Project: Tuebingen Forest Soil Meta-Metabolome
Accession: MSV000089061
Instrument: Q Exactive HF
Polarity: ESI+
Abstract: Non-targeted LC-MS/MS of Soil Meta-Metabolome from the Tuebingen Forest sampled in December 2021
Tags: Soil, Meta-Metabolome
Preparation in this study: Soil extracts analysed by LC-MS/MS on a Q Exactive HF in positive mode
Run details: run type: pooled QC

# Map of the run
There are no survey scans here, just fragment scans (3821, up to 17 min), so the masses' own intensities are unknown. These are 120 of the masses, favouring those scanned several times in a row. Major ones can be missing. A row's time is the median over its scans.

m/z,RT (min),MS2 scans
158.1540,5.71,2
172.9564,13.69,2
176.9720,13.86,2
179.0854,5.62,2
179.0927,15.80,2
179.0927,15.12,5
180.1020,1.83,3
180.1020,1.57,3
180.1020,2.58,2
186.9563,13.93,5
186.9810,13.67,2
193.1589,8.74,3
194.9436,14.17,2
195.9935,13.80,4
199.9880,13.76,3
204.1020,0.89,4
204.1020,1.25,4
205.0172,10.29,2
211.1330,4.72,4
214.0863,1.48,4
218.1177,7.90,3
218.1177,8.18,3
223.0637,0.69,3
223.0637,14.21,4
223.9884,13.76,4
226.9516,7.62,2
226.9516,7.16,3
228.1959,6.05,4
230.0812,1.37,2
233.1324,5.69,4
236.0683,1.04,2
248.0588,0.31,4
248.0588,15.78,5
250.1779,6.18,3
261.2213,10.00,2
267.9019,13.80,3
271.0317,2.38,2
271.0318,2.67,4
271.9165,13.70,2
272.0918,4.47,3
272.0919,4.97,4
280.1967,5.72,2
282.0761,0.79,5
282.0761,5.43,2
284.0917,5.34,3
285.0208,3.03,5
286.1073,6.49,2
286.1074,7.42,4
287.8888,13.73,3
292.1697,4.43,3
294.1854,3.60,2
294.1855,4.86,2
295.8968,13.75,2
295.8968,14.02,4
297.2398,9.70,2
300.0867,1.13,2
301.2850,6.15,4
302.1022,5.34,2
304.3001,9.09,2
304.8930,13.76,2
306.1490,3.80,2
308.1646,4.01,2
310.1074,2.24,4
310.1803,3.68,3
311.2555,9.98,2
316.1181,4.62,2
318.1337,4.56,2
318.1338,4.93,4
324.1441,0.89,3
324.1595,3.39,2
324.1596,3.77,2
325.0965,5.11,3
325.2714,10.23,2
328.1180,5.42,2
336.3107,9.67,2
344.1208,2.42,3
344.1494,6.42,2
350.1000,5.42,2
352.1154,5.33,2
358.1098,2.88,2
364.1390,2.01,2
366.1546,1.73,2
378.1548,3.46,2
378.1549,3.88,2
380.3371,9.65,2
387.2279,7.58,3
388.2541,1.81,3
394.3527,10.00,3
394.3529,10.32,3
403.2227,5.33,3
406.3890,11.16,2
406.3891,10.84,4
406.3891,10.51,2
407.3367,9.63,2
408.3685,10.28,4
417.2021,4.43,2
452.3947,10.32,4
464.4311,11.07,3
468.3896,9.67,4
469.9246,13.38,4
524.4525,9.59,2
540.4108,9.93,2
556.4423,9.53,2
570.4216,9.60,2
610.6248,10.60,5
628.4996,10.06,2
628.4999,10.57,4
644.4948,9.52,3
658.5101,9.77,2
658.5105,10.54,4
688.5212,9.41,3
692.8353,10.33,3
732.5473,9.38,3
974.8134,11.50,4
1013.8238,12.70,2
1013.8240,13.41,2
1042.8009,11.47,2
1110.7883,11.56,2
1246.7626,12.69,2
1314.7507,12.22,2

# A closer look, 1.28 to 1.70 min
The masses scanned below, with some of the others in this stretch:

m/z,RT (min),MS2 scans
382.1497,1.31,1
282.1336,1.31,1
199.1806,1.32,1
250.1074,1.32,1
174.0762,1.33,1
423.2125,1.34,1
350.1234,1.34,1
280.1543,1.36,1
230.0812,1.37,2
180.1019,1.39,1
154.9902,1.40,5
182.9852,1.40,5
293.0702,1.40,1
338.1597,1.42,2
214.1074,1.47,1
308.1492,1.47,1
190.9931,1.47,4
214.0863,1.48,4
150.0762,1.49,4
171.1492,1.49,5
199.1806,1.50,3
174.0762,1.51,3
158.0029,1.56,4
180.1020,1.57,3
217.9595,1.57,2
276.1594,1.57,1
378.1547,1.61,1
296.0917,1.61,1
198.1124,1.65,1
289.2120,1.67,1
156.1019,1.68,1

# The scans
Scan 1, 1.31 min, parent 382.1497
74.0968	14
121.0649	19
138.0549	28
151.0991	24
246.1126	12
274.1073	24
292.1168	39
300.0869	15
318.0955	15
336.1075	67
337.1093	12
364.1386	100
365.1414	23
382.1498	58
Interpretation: Ion C18H24NO8+, likely [M+H]+ of C18H23NO8; structure open.
Fragment ions:
- 382.1498 C18H24NO8+ precursor
- 336.1075 C16H18NO7+ (loss of C2H6O)
- 300.0869 C16H14NO5+
- 274.1073 C15H16NO4+ (loss of C3H8O4)
- 246.1126 C14H16NO3+ (loss of C4H8O5)
- 151.0991 C9H13NO+•
- 138.0549 C7H8NO2+
- 121.0649 C8H9O+
- 74.0968 C4H12N+

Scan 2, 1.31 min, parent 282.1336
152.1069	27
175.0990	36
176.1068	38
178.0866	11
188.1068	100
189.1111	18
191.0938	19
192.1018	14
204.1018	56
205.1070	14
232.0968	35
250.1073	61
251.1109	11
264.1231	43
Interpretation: Ion C14H20NO5+, likely [M+H]+ of C14H19NO5; structure open.
Fragment ions:
- 264.1231 C14H18NO4+ (loss of H2O)
- 250.1073 C13H16NO4+ (loss of CH4O)
- 232.0968 C13H14NO3+
- 204.1018 C12H14NO2+ (loss of C2H6O3)
- 192.1018 C11H14NO2+ (loss of C3H6O3)
- 191.0938 C11H13NO2+•
- 188.1068 C12H14NO+ (loss of C2H6O4)
- 178.0866 C10H12NO2+ (loss of C4H8O3)
- 176.1068 C11H14NO+ (loss of C3H6O4)
- 175.0990 C11H13NO+•
- 152.1069 C9H14NO+ (loss of C5H6O4)

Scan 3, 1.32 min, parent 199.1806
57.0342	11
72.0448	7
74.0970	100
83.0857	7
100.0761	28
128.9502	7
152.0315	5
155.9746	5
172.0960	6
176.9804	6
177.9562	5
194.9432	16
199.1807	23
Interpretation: Ion C11H23N2O+, likely [M+H]+ of C11H22N2O; structure open. Class: Organic carbonic acids and derivatives.
Fragment ions:
- 199.1807 C11H23N2O+ precursor
- 100.0761 C5H10NO+ (loss of C6H13N)
- 83.0857 C6H11+ (loss of C5H12N2O)
- 74.0970 C4H12N+ (loss of C7H11NO)
- 72.0448 C3H6NO+ (loss of C8H17N)
- 57.0342 C3H5O+ (loss of C8H18N2)
Candidates for C11H22N2O [M+H]+, with the chance of each:
- 3-cyclohexyl-1,1-diethylurea, CCN(CC)C(=O)NC1CCCCC1 (0.45)
- something else (0.55)

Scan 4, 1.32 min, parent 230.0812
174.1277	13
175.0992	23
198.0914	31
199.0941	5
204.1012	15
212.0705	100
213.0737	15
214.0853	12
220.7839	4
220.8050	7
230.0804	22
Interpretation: Ion C13H12NO3+, likely [M+H]+ of C13H11NO3; structure open.

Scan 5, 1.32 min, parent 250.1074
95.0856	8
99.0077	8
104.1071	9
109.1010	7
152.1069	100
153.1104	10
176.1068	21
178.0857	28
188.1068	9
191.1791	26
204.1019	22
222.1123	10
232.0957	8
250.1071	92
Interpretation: Composition C13H16NO4+; not identified further.
Fragment ions:
- 250.1071 C13H16NO4+ precursor
- 222.1123 C12H16NO3+ (loss of CO)
- 204.1019 C12H14NO2+ (loss of CH2O2)
- 188.1068 C12H14NO+ (loss of CH2O3)
- 178.0857 C10H12NO2+ (loss of C3H4O2)
- 176.1068 C11H14NO+ (loss of C2H2O3)
- 152.1069 C9H14NO+ (loss of C4H2O3)
- 109.1010 C8H13+ (loss of C5H3NO4)
- 99.0077 C4H3O3+ (loss of C9H13NO)
- 95.0856 C7H11+ (loss of C6H5NO4)

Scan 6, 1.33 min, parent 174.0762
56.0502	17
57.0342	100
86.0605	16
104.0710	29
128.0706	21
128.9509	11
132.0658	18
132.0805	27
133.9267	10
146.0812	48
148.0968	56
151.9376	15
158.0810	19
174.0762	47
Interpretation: Composition C7H12NO4+; not identified further.
Fragment ions:
- 174.0762 C7H12NO4+ precursor
- 146.0812 C6H12NO3+ (loss of CO)
- 132.0658 C5H10NO3+ (loss of C2H2O)
- 128.0706 C6H10NO2+ (loss of CH2O2)
- 104.0710 C4H10NO2+ (loss of C3H2O2)
- 86.0605 C4H8NO+ (loss of C3H4O3)
- 57.0342 C3H5O+ (loss of C4H7NO3)
- 56.0502 C3H6N+ (loss of C4H6O4)

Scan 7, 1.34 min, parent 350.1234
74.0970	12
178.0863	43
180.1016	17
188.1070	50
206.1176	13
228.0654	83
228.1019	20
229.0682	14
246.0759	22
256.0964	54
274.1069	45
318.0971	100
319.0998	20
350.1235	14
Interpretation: Ion C17H20NO7+, likely [M+H]+ of C17H19NO7; structure open.
Fragment ions:
- 350.1235 C17H20NO7+ precursor
- 318.0971 C16H16NO6+ (loss of CH4O)
- 274.1069 C15H16NO4+ (loss of C2H4O3)
- 256.0964 C15H14NO3+ (loss of C2H6O4)
- 246.0759 C13H12NO4+ (loss of C4H8O3)
- 228.1019 C14H14NO2+ (loss of C3H6O5)
- 228.0654 C13H10NO3+ (loss of C4H10O4)
- 206.1176 C12H16NO2+ (loss of C5H4O5)
- 188.1070 C12H14NO+ (loss of C5H6O6)
- 180.1016 C10H14NO2+ (loss of C7H6O5)
- 178.0863 C10H12NO2+ (loss of C7H8O5)
- 74.0970 C4H12N+

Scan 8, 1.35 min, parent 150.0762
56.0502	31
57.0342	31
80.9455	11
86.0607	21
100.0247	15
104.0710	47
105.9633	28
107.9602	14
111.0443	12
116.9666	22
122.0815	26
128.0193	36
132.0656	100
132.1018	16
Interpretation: Ion C5H12NO4+, likely [M+H]+ of C5H11NO4; structure open.
Fragment ions:
- 132.0656 C5H10NO3+ (loss of H2O)
- 122.0815 C4H12NO3+ (loss of CO)
- 104.0710 C4H10NO2+ (loss of CH2O2)
- 86.0607 C4H8NO+ (loss of CH2O2 + H2O)
- 57.0342 C3H5O+ (loss of C2H7NO3)
- 56.0502 C3H6N+ (loss of C2H6O4)

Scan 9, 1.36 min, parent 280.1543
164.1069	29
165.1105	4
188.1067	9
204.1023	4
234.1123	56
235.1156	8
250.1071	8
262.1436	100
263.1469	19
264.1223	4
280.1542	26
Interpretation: Composition C15H22NO4+; not identified further.
Fragment ions:
- 280.1542 C15H22NO4+ precursor
- 262.1436 C15H20NO3+ (loss of H2O)
- 250.1071 C13H16NO4+ (loss of C2H6)
- 234.1123 C13H16NO3+ (loss of C2H6O)
- 204.1023 C12H14NO2+ (loss of C3H8O2)
- 188.1067 C12H14NO+ (loss of C3H8O3)
- 164.1069 C10H14NO+ (loss of C5H8O3)

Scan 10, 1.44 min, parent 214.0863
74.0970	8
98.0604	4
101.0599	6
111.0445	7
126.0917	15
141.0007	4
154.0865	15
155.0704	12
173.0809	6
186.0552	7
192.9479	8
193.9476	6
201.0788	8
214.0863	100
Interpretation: Tentative composition C13H12NO2+.

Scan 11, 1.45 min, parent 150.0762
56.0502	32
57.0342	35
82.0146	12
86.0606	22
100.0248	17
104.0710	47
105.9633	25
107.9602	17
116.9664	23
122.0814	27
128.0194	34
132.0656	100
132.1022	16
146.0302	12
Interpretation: Ion C5H12NO4+, likely [M+H]+ of C5H11NO4; structure open.
Fragment ions:
- 132.0656 C5H10NO3+ (loss of H2O)
- 122.0814 C4H12NO3+ (loss of CO)
- 104.0710 C4H10NO2+ (loss of CH2O2)
- 86.0606 C4H8NO+ (loss of CH2O2 + H2O)
- 57.0342 C3H5O+ (loss of C2H7NO3)
- 56.0502 C3H6N+ (loss of C2H6O4)

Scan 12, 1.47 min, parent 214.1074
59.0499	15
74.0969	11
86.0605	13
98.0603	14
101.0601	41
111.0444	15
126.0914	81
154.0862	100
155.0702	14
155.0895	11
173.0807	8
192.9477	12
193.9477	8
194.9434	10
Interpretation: Ion C10H16NO4+, likely [M+H]+ of C10H15NO4; structure open.
Fragment ions:
- 173.0807 C8H13O4+ (loss of C2H3N)
- 155.0702 C8H11O3+ (loss of C2H5NO)
- 154.0862 C8H12NO2+ (loss of C2H4O2)
- 126.0914 C7H12NO+ (loss of C3H4O3)
- 111.0444 C6H7O2+ (loss of C4H9NO2)
- 101.0601 C5H9O2+ (loss of C5H7NO2)
- 98.0603 C5H8NO+ (loss of C5H8O3)
- 86.0605 C4H8NO+ (loss of C6H8O3)
- 74.0969 C4H12N+ (loss of C6H4O4)
- 59.0499 C3H7O+ (loss of C7H9NO3)

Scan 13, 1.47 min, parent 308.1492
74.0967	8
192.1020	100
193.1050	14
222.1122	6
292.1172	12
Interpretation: Ion C16H22NO5+, likely [M+H]+ of C16H21NO5; structure open.
Fragment ions:
- 222.1122 C12H16NO3+ (loss of C4H6O2)
- 192.1020 C11H14NO2+ (loss of C5H8O3)
- 74.0967 C4H12N+

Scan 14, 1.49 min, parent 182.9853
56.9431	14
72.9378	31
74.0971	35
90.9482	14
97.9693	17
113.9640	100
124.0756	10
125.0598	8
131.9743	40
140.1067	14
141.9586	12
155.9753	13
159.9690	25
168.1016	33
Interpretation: Likely inorganic or metal-containing ion.

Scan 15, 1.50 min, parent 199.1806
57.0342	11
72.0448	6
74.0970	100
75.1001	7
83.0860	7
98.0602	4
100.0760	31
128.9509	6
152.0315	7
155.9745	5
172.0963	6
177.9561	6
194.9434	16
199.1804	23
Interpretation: Ion C11H23N2O+, likely [M+H]+ of C11H22N2O; structure open.
Fragment ions:
- 199.1804 C11H23N2O+ precursor
- 100.0760 C5H10NO+ (loss of C6H13N)
- 98.0602 C5H8NO+ (loss of C6H15N)
- 83.0860 C6H11+ (loss of C5H12N2O)
- 74.0970 C4H12N+ (loss of C7H11NO)
- 72.0448 C3H6NO+ (loss of C8H17N)
- 57.0342 C3H5O+ (loss of C8H18N2)
Candidates for C11H22N2O [M+H]+, with the chance of each:
- 3-cyclohexyl-1,1-diethylurea, CCN(CC)C(=O)NC1CCCCC1 (0.45)
- something else (0.55)

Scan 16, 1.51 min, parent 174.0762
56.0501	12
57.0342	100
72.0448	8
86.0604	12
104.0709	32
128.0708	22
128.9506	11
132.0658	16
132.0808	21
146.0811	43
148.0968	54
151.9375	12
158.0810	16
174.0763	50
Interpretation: Composition C7H12NO4+; not identified further.
Fragment ions:
- 174.0763 C7H12NO4+ precursor
- 146.0811 C6H12NO3+ (loss of CO)
- 132.0658 C5H10NO3+ (loss of C2H2O)
- 128.0708 C6H10NO2+ (loss of CH2O2)
- 104.0709 C4H10NO2+ (loss of C3H2O2)
- 86.0604 C4H8NO+ (loss of C3H4O3)
- 72.0448 C3H6NO+ (loss of C4H6O3)
- 57.0342 C3H5O+ (loss of C4H7NO3)
- 56.0501 C3H6N+ (loss of C4H6O4)

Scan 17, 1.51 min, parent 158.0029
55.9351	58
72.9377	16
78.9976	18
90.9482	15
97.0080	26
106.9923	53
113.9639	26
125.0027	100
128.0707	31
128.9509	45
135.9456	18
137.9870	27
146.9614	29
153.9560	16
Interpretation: Unknown.

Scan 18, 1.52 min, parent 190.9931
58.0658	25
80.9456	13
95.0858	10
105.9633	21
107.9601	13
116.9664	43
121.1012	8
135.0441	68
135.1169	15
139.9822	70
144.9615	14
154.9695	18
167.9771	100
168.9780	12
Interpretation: Likely inorganic or metal-containing ion.

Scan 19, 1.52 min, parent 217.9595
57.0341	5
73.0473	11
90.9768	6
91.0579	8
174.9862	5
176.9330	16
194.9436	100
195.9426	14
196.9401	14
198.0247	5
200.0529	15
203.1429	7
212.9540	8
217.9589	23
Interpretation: Likely inorganic or metal-containing ion. This scan alone may not settle the call.

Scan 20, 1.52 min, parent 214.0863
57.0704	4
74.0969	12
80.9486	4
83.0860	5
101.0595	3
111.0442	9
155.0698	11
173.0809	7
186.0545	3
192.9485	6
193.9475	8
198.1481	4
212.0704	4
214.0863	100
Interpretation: Tentative composition C13H12NO2+.

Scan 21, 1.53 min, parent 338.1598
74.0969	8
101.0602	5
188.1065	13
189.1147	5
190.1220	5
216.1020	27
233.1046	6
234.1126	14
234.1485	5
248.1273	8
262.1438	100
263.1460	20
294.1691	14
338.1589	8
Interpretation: Tentative composition C17H24NO6+.
Fragment ions:
- 338.1589 C17H24NO6+ precursor
- 262.1438 C15H20NO3+ (loss of C2H4O3)
- 234.1485 C14H20NO2+ (loss of C3H4O4)
- 234.1126 C13H16NO3+ (loss of C4H8O3)
- 216.1020 C13H14NO2+ (loss of C4H10O4)
- 190.1220 C12H16NO+ (loss of C5H8O5)
- 188.1065 C12H14NO+ (loss of C5H10O5)
- 101.0602 C5H9O2+
- 74.0969 C4H12N+

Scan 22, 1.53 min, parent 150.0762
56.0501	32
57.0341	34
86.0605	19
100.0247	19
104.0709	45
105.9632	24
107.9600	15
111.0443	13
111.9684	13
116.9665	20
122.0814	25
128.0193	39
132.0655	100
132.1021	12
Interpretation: Ion C5H12NO4+, likely [M+H]+ of C5H11NO4; structure open.
Fragment ions:
- 132.0655 C5H10NO3+ (loss of H2O)
- 122.0814 C4H12NO3+ (loss of CO)
- 104.0709 C4H10NO2+ (loss of CH2O2)
- 86.0605 C4H8NO+ (loss of CH2O2 + H2O)
- 57.0341 C3H5O+ (loss of C2H7NO3)
- 56.0501 C3H6N+ (loss of C2H6O4)

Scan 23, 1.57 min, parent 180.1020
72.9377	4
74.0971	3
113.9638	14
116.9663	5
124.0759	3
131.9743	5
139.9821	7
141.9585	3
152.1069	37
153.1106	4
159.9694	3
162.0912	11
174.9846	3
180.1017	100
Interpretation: Composition C10H14NO2+; not identified further.
Fragment ions:
- 180.1017 C10H14NO2+ precursor
- 162.0912 C10H12NO+ (loss of H2O)
- 152.1069 C9H14NO+ (loss of CO)
- 124.0759 C7H10NO+ (loss of C3H4O)
Candidates for C10H13NO2 [M+H]+, with the chance of each:
- fusaric acid, CCCCc1ccc(C(=O)O)nc1 (0.25)
- 2,6-dimethyl-5,6-dihydro-4H-1,4-benzoxazin-3-one, CC1C=CC2=C(C1)NC(=O)C(C)O2 (0.07)
- something else (0.68)

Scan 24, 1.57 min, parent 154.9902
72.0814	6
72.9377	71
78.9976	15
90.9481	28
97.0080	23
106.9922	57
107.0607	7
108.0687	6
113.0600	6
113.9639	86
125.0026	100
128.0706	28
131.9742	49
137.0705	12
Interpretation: Likely iron adduct ion: FeC4H7N2O+.

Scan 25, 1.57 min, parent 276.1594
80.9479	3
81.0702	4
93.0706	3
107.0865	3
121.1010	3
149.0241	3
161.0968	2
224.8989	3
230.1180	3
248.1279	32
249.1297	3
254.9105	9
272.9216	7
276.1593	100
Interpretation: Ion C16H22NO3+, likely [M+H]+ of C16H21NO3; structure open.
Fragment ions:
- 276.1593 C16H22NO3+ precursor
- 248.1279 C14H18NO3+ (loss of C2H4)
- 230.1180 C14H16NO2+ (loss of C2H6O)
- 161.0968 C11H13O+ (loss of C5H9NO2)
- 149.0241 C8H5O3+ (loss of C8H17N)
- 121.1010 C9H13+ (loss of C7H9NO3)
- 107.0865 C8H11+ (loss of C8H11NO3)
- 93.0706 C7H9+ (loss of C9H13NO3)
- 81.0702 C6H9+ (loss of C10H13NO3)

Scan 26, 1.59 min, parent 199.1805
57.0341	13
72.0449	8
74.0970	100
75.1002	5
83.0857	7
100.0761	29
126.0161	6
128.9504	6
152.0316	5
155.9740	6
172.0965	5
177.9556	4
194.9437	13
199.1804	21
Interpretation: Ion C11H23N2O+, likely [M+H]+ of C11H22N2O; structure open. Class: Organic carbonic acids and derivatives.
Fragment ions:
- 199.1804 C11H23N2O+ precursor
- 100.0761 C5H10NO+ (loss of C6H13N)
- 83.0857 C6H11+ (loss of C5H12N2O)
- 74.0970 C4H12N+ (loss of C7H11NO)
- 72.0449 C3H6NO+ (loss of C8H17N)
- 57.0341 C3H5O+ (loss of C8H18N2)
Candidates for C11H22N2O [M+H]+, with the chance of each:
- 3-cyclohexyl-1,1-diethylurea, CCN(CC)C(=O)NC1CCCCC1 (0.45)
- something else (0.55)

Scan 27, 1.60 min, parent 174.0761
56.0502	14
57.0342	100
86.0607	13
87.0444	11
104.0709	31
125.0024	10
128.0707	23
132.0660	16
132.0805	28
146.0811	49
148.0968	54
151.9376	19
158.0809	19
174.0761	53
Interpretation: Composition C7H12NO4+; not identified further.
Fragment ions:
- 174.0761 C7H12NO4+ precursor
- 146.0811 C6H12NO3+ (loss of CO)
- 132.0660 C5H10NO3+ (loss of C2H2O)
- 128.0707 C6H10NO2+ (loss of CH2O2)
- 104.0709 C4H10NO2+ (loss of C3H2O2)
- 87.0444 C4H7O2+ (loss of C3H5NO2)
- 86.0607 C4H8NO+ (loss of C3H4O3)
- 57.0342 C3H5O+ (loss of C4H7NO3)
- 56.0502 C3H6N+ (loss of C4H6O4)

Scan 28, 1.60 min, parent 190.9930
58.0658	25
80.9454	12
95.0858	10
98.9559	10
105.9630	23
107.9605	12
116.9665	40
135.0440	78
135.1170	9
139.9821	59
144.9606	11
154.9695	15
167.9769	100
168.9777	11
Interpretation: Likely inorganic or metal-containing ion.

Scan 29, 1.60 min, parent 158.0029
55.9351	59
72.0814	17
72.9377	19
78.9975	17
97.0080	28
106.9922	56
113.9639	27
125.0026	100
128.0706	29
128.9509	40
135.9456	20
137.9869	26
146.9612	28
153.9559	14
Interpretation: No annotation.

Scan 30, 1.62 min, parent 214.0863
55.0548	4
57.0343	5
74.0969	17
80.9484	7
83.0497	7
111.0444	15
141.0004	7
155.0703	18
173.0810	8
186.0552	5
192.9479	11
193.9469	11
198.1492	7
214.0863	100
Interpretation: Tentative composition C13H12NO2+.

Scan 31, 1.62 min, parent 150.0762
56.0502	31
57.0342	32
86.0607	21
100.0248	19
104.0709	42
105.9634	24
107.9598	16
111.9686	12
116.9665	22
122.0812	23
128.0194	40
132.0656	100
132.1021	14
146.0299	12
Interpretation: Ion C5H12NO4+, likely [M+H]+ of C5H11NO4; structure open.
Fragment ions:
- 132.0656 C5H10NO3+ (loss of H2O)
- 122.0812 C4H12NO3+ (loss of CO)
- 104.0709 C4H10NO2+ (loss of CH2O2)
- 86.0607 C4H8NO+ (loss of CH2O2 + H2O)
- 57.0342 C3H5O+ (loss of C2H7NO3)
- 56.0502 C3H6N+ (loss of C2H6O4)

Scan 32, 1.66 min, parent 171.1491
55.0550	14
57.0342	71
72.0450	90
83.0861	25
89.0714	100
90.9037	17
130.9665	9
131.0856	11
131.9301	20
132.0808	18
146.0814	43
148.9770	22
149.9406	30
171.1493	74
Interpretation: Ion C9H19N2O+, likely [M+H]+ of C9H18N2O; structure open.
Fragment ions:
- 171.1493 C9H19N2O+ precursor
- 89.0714 C3H9N2O+ (loss of C6H10)
- 83.0861 C6H11+ (loss of C3H8N2O)
- 72.0450 C3H6NO+ (loss of C6H13N)
- 57.0342 C3H5O+ (loss of C6H14N2)
- 55.0550 C4H7+ (loss of C5H12N2O)

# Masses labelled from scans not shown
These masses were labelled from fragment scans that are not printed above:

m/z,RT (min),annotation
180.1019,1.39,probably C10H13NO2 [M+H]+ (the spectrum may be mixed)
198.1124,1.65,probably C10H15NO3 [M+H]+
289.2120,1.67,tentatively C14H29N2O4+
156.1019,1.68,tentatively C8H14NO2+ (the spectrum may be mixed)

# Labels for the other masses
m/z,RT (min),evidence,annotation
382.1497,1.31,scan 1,probably C18H23NO8 [M+H]+
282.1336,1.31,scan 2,probably C14H19NO5 [M+H]+
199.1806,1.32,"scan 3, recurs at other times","probably C11H22N2O [M+H]+ (perhaps background, or a peak's tail)"
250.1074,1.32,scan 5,C13H16NO4+
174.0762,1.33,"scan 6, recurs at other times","C7H12NO4+ (perhaps background, or a peak's tail)"
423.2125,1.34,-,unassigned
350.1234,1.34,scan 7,probably C17H19NO7 [M+H]+
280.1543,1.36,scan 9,C15H22NO4+
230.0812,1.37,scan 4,probably C13H11NO3 [M+H]+
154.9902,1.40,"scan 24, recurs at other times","probably an iron adduct ion (perhaps background, or a peak's tail)"
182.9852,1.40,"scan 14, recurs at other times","probably an inorganic or metal-containing ion (perhaps background, or a peak's tail)"
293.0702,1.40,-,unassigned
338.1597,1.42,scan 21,tentatively C17H24NO6+
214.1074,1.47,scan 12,probably C10H15NO4 [M+H]+
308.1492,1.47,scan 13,probably C16H21NO5 [M+H]+
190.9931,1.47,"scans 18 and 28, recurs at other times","probably an inorganic or metal-containing ion (perhaps background, or a peak's tail)"
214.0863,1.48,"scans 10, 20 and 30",tentatively C13H12NO2+
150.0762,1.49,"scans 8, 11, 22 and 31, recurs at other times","probably C5H11NO4 [M+H]+ (perhaps background, or a peak's tail)"
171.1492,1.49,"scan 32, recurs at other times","probably C9H18N2O [M+H]+ (perhaps background, or a peak's tail)"
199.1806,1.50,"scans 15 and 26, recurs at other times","probably C11H22N2O [M+H]+ (perhaps background, or a peak's tail)"
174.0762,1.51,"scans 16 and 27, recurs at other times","C7H12NO4+ (perhaps background, or a peak's tail)"
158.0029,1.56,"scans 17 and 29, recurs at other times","unassigned (perhaps background, or a peak's tail)"
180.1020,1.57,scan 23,C10H14NO2+
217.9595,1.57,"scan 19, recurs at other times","probably an inorganic or metal-containing ion (perhaps background, or a peak's tail)"
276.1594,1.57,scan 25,probably C16H21NO3 [M+H]+
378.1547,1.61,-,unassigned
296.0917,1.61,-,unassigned